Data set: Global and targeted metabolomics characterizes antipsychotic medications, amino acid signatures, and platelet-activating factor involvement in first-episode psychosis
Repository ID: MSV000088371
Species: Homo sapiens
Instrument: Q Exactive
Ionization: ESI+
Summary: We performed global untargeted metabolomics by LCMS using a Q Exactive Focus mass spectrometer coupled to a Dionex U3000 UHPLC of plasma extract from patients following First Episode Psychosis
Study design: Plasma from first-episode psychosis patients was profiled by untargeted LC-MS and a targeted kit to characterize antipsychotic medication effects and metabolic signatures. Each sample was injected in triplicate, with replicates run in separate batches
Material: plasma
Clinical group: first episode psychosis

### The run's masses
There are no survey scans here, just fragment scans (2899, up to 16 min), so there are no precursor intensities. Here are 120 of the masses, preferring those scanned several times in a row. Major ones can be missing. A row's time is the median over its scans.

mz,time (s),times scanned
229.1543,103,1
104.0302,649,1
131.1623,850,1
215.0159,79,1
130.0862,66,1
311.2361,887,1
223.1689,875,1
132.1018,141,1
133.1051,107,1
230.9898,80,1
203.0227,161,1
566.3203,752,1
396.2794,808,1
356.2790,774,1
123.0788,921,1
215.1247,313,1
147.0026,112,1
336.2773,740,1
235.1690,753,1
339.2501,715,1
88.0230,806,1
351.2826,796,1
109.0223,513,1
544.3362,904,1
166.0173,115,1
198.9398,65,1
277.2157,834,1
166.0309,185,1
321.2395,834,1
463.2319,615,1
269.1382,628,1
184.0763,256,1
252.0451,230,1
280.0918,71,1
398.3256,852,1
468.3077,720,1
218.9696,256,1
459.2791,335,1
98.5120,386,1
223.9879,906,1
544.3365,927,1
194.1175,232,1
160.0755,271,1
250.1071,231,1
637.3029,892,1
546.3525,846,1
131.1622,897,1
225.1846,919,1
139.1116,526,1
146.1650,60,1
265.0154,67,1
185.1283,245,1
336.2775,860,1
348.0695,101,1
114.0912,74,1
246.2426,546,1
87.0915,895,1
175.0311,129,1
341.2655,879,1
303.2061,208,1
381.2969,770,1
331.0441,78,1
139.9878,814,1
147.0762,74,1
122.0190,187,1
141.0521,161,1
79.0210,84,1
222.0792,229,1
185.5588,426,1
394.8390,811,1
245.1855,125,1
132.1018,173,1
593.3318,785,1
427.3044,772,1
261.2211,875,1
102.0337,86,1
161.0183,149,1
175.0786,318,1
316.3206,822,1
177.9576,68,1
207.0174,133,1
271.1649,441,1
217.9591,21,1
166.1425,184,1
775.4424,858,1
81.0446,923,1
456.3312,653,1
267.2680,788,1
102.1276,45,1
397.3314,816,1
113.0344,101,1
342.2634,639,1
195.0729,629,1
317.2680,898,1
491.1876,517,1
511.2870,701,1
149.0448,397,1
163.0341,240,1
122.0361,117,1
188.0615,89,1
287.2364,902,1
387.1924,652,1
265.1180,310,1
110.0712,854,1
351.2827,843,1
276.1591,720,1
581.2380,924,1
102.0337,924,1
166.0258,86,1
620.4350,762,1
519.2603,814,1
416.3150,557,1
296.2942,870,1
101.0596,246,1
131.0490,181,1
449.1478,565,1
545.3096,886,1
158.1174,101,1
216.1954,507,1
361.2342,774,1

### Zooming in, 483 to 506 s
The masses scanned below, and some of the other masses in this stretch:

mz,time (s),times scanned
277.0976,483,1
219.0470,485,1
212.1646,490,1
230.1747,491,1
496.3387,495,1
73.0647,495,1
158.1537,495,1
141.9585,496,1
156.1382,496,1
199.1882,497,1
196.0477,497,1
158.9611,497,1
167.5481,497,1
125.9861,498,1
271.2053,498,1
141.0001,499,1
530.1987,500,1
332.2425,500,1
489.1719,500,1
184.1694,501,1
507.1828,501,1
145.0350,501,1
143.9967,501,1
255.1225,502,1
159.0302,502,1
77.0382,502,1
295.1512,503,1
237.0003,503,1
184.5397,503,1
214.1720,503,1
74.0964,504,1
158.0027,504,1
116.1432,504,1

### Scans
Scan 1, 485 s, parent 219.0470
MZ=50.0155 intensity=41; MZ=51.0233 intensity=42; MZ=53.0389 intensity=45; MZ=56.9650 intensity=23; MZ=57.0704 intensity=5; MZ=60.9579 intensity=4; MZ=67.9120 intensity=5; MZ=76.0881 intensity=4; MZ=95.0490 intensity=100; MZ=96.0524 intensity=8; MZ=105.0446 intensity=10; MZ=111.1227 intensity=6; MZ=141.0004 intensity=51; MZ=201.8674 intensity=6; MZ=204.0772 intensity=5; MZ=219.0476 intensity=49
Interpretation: Ion formula C12H11O2S+; adduct and structure open. Likely class: Benzene and substituted derivatives.
Fragment ions: 219.0476: C12H11O2S+ precursor | 141.0004: C6H5O2S+ | 95.0490: C6H7O+ | 53.0389: C4H5+ | 51.0233: C4H3+ | 50.0155: C4H2+•

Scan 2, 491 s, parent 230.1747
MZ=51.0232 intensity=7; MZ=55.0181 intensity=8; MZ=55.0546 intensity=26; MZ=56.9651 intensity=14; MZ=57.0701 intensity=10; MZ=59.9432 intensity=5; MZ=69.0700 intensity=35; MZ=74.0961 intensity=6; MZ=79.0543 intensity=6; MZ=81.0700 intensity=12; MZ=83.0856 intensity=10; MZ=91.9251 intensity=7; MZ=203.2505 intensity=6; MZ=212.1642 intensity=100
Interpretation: Likely formula C12H23NO3 ([M+H]+, ion C12H24NO3+).
Fragment ions: 212.1642: C12H22NO2+ | 83.0856: C6H11+ | 81.0700: C6H9+ | 79.0543: C6H7+ | 74.0961: C4H12N+ | 69.0700: C5H9+ | 57.0701: C4H9+ | 55.0546: C4H7+ | 55.0181: C3H3O+ | 51.0232: C4H3+

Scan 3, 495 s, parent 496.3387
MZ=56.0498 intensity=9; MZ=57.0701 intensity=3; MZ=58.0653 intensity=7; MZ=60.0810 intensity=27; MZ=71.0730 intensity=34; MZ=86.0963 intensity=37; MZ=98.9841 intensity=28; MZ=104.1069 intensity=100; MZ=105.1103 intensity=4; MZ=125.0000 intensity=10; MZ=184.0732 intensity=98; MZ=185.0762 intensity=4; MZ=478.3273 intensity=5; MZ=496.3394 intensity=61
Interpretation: LPC 16:0, C24H50NO7P, [M+H]+; lysophosphatidylcholine by its class-specific fragments. The spectrum gives chain length, not branching or attachment site.
Fragment ions: 496.3394: C24H51NO7P+ precursor | 478.3273: C24H49NO6P+ | 184.0732: C5H15NO4P+ | 125.0000: C2H6O4P+ | 104.1069: C5H14NO+ | 98.9841: H4O4P+ | 86.0963: C5H12N+ | 60.0810: C3H10N+ | 58.0653: C3H8N+ | 56.0498: C3H6N+

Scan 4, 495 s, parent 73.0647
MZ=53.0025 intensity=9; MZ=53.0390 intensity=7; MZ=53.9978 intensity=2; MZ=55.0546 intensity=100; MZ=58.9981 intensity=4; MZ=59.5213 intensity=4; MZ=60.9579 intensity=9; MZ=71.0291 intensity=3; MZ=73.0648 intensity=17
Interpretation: Likely formula C4H8O ([M+H]+, ion C4H9O+).
Fragment ions: 73.0648: C4H9O+ precursor | 55.0546: C4H7+
Possible structures for C4H8O [M+H]+ (probability): 2-methylpropanal, CC(C)C=O 0.33 | Butanone, CCC(C)=O 0.11 | none of these 0.56

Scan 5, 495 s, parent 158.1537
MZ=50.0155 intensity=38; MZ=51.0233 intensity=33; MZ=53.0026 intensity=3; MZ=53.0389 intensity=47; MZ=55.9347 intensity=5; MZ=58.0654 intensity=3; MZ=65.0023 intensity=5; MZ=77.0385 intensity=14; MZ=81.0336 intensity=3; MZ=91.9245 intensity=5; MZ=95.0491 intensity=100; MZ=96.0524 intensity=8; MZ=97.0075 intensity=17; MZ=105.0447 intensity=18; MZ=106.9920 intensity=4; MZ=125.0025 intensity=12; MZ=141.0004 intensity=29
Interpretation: Ion formula probably C9H20NO+. The call may need more than this one scan. Much of the strong signal is not assigned to this ion.

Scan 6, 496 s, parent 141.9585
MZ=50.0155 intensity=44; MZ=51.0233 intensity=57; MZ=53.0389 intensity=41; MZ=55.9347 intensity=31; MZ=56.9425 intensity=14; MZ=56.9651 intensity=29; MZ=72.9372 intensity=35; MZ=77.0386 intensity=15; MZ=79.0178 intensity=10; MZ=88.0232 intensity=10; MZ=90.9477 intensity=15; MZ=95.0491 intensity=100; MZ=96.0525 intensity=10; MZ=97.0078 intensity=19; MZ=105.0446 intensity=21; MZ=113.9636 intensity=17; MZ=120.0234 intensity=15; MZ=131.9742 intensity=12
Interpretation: Likely iron adduct ion: FeC3H4NO2+.

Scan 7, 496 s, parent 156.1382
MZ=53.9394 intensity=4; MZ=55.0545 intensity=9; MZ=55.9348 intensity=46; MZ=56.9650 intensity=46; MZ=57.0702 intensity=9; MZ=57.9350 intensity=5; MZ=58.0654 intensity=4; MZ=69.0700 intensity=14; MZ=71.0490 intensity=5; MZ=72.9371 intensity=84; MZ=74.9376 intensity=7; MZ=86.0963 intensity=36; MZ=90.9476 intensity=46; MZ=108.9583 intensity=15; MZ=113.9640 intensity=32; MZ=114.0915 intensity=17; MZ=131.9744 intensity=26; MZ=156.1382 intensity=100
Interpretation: Ion formula probably C9H18NO+. The call may need more than this one scan. Much of the strong signal is not assigned to this ion.

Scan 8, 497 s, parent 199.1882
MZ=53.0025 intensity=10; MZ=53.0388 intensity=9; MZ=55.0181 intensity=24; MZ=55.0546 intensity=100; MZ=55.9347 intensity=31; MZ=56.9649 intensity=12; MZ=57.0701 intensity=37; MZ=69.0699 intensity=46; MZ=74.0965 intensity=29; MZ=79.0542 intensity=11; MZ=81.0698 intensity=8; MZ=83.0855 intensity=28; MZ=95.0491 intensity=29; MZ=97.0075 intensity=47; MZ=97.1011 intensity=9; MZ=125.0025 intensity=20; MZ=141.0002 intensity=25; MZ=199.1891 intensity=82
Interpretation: Likely formula C12H23NO ([M+H]+, ion C12H24NO+). The selected precursor is its M+1 isotope peak.

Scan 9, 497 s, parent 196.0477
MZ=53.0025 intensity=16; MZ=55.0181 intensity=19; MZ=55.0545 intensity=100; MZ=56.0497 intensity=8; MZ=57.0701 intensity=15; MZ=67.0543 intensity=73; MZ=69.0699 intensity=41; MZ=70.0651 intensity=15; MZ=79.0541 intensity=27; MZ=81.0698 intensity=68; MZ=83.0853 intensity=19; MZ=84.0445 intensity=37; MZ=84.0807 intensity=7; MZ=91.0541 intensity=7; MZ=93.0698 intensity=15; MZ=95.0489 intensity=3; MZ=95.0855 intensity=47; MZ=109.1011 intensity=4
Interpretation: Small ions: 91.0541 C7H7+, 84.0445 C4H6NO+, 56.0497 C3H6N+, 55.0181 C3H3O+. Commonly read as 84.0445 (glutamate or glutamine fragment), though other structures fit.

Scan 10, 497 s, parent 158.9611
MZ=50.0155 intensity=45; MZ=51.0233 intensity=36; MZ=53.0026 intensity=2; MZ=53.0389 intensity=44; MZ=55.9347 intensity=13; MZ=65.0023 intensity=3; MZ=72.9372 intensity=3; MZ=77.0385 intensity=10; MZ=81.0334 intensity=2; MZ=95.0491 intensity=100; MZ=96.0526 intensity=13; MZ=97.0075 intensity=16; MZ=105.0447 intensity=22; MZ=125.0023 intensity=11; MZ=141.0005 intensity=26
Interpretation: Unknown.

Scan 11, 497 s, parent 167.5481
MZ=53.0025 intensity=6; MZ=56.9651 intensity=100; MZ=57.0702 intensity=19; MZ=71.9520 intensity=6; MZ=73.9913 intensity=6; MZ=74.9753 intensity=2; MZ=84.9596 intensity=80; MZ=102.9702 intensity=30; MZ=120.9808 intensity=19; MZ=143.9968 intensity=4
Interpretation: Likely inorganic or metal-containing ion.

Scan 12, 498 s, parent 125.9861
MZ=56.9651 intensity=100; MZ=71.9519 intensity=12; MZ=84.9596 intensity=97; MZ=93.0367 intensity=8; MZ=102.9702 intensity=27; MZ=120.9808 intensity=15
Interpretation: Likely inorganic or metal-containing ion.

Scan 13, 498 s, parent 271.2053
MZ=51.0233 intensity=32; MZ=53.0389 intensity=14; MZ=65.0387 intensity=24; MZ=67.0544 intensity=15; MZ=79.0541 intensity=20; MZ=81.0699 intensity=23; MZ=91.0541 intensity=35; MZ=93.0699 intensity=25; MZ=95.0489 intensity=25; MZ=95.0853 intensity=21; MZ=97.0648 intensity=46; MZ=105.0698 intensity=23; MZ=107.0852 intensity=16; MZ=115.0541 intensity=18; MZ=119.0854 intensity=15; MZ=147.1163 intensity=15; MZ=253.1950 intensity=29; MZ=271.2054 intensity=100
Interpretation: Ion formula C19H27O+; adduct and structure open. Likely class: Steroids and steroid derivatives.
Fragment ions: 271.2054: C19H27O+ precursor | 253.1950: C19H25+ | 147.1163: C11H15+ | 119.0854: C9H11+ | 115.0541: C9H7+ | 107.0852: C8H11+ | 105.0698: C8H9+ | 97.0648: C6H9O+ | 95.0853: C7H11+ | 95.0489: C6H7O+ | 93.0699: C7H9+ | 91.0541: C7H7+ | 81.0699: C6H9+ | 79.0541: C6H7+ | 67.0544: C5H7+ | 65.0387: C5H5+ | 53.0389: C4H5+ | 51.0233: C4H3+

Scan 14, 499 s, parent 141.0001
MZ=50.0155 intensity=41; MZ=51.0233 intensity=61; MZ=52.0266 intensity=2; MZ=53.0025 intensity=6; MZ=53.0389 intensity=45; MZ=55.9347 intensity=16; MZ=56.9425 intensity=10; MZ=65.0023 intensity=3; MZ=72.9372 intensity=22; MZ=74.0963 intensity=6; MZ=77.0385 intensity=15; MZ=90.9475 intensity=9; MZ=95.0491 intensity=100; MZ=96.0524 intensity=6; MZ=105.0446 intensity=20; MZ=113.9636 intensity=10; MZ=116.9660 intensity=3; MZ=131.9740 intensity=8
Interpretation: Ion formula C6H5O2S+; adduct and structure open. Much of the strong signal is not assigned to this ion.

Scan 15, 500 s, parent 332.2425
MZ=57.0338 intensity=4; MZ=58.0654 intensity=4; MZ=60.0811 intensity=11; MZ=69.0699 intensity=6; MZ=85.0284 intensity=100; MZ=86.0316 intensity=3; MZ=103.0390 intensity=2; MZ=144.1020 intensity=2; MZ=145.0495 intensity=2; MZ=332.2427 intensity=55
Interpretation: CAR 10:0;O, C17H33NO5, [M+H]+; acylcarnitine by its class-specific fragments.
Fragment ions: 332.2427: C17H34NO5+ precursor | 85.0284: C4H5O2+ | 69.0699: C5H9+ | 60.0811: C3H10N+ | 57.0338: C3H5O+

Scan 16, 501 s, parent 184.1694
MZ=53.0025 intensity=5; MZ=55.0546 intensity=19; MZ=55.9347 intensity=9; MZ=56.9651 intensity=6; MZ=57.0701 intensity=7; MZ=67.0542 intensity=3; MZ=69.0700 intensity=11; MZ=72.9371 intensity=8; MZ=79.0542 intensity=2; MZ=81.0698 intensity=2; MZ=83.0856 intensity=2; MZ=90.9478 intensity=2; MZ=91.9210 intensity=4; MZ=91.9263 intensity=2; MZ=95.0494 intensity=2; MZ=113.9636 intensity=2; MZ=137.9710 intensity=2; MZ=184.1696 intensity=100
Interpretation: Ion formula probably C11H22NO+.
Fragment ions: 184.1696: C11H22NO+ precursor | 95.0494: C6H7O+ | 83.0856: C6H11+ | 81.0698: C6H9+ | 79.0542: C6H7+ | 69.0700: C5H9+ | 67.0542: C5H7+ | 57.0701: C4H9+ | 55.0546: C4H7+ | 53.0025: C3HO+

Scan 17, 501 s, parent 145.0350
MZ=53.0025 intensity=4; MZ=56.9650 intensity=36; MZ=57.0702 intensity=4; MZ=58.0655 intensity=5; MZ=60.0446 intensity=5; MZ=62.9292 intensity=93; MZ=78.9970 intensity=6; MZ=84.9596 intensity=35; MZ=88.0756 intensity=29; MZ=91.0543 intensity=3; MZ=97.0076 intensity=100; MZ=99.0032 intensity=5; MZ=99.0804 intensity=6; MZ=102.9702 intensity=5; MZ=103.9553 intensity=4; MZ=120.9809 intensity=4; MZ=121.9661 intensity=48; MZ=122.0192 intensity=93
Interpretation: No confident match or formula.

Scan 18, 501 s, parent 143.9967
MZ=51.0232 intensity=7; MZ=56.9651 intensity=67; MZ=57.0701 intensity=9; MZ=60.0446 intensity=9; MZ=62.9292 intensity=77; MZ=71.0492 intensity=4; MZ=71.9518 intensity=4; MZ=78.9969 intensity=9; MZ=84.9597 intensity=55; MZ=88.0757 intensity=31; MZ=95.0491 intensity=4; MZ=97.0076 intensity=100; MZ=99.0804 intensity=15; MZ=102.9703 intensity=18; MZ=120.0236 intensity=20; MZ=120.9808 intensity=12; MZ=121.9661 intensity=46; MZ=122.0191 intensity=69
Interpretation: Likely inorganic or metal-containing ion. This scan alone may not settle the call.

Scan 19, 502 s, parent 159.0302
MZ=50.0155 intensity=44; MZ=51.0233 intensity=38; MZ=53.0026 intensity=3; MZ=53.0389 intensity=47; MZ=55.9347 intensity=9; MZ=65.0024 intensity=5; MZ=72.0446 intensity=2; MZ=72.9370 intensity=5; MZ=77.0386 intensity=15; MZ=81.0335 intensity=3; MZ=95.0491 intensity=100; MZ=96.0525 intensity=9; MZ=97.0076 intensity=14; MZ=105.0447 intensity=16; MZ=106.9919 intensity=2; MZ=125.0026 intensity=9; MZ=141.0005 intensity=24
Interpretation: Ion formula C6H8NO2S+; adduct and structure open. The selected precursor is its M+1 isotope peak.

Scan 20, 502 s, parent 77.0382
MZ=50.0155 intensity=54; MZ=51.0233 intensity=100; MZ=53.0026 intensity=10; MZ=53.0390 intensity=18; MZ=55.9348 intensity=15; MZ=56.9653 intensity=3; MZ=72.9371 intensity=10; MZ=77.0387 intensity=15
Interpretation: Ion formula probably C6H5+. Possibly formed in the source.
Fragment ions: 77.0387: C6H5+ precursor | 51.0233: C4H3+ | 50.0155: C4H2+•

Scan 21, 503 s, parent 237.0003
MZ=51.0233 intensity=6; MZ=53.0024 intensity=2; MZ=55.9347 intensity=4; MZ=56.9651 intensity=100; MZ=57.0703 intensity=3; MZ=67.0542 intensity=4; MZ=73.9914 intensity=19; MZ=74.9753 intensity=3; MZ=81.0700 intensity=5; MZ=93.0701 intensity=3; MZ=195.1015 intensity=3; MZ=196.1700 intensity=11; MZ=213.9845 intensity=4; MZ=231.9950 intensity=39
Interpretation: Likely calcium adduct ion: CaC8H9N2O2S+.

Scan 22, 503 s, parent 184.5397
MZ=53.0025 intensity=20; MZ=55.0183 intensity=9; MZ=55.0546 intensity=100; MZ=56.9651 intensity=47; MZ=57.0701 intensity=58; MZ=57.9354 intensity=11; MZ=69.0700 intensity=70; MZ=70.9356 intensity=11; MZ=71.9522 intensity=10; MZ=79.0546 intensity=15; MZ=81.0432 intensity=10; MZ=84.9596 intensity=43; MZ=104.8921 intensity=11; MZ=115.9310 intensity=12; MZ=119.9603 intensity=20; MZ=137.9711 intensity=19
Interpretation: Not annotated.

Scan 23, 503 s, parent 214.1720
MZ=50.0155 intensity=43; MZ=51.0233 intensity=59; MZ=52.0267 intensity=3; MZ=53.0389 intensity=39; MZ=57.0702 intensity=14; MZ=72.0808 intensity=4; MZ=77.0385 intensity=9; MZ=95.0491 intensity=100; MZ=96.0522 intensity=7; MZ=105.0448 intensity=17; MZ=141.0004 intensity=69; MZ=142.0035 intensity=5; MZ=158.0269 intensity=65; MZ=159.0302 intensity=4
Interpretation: No annotation.

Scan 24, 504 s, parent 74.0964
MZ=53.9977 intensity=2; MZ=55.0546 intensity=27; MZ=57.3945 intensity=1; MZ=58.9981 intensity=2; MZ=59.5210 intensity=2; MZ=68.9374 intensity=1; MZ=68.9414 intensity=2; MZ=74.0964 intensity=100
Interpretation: Ion formula probably C4H12N+.

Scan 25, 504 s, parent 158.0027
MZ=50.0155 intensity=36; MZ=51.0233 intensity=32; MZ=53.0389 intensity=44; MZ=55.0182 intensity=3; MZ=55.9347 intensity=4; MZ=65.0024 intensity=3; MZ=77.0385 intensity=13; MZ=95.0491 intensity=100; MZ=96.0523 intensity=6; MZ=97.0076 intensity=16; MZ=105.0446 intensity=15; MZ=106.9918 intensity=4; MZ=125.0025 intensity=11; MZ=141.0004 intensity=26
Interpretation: Small ions: 51.0233 C4H3+.

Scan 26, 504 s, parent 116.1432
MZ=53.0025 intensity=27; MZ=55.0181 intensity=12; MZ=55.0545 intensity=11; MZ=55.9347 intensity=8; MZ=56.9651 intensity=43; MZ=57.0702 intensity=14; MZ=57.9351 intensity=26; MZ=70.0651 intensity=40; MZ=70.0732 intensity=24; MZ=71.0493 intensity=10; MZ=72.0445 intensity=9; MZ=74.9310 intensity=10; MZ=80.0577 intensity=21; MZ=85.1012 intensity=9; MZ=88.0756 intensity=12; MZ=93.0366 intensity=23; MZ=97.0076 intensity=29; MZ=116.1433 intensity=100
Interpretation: Losses from the precursor: CH5N to 85.1012, C3H9N to 57.0702. Small ions: 85.1012 C6H13+, 57.0702 C4H9+.

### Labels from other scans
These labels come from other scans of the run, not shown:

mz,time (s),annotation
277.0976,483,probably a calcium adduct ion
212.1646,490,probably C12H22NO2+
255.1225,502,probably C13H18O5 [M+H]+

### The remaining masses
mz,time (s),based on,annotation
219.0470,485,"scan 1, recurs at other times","C12H11O2S+ (perhaps background, or a peak's tail)"
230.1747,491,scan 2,probably C12H23NO3 [M+H]+
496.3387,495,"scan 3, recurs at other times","LPC 16:0, C24H50NO7P [M+H]+ (perhaps background, or a peak's tail)"
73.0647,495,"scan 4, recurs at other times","probably C4H8O [M+H]+ (perhaps background, or a peak's tail)"
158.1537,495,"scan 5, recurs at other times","tentatively C9H20NO+ (the spectrum may be mixed) (perhaps background, or a peak's tail)"
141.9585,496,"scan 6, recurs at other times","probably an iron adduct ion (perhaps background, or a peak's tail)"
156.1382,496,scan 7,tentatively C9H18NO+ (the spectrum may be mixed)
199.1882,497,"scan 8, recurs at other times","perhaps an isotope peak of C12H24NO+ (perhaps background, or a peak's tail)"
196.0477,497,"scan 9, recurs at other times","unknown (perhaps background, or a peak's tail)"
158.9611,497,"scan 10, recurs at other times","unknown (perhaps background, or a peak's tail)"
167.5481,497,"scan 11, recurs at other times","probably an inorganic or metal-containing ion (perhaps background, or a peak's tail)"
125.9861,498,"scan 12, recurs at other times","probably an inorganic or metal-containing ion (perhaps background, or a peak's tail)"
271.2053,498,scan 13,C19H27O+
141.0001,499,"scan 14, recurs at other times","probably C6H5O2S+ (the spectrum may be mixed) (perhaps background, or a peak's tail)"
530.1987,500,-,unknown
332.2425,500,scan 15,"CAR 10:0;O, C17H33NO5 [M+H]+"
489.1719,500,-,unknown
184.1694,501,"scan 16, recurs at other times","tentatively C11H22NO+ (perhaps background, or a peak's tail)"
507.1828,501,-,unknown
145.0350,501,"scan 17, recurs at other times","unknown (perhaps background, or a peak's tail)"
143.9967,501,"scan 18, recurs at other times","probably an inorganic or metal-containing ion (perhaps background, or a peak's tail)"
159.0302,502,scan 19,perhaps an isotope peak of C6H8NO2S+
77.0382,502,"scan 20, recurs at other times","tentatively C6H5+ (perhaps background, or a peak's tail)"
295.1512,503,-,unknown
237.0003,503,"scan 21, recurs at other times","probably a calcium adduct ion (perhaps background, or a peak's tail)"
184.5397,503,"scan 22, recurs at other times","unknown (perhaps background, or a peak's tail)"
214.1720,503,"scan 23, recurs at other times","unknown (perhaps background, or a peak's tail)"
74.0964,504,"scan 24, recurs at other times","tentatively C4H12N+ (perhaps background, or a peak's tail)"
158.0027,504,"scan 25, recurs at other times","unknown (perhaps background, or a peak's tail)"
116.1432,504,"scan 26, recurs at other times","unknown (perhaps background, or a peak's tail)"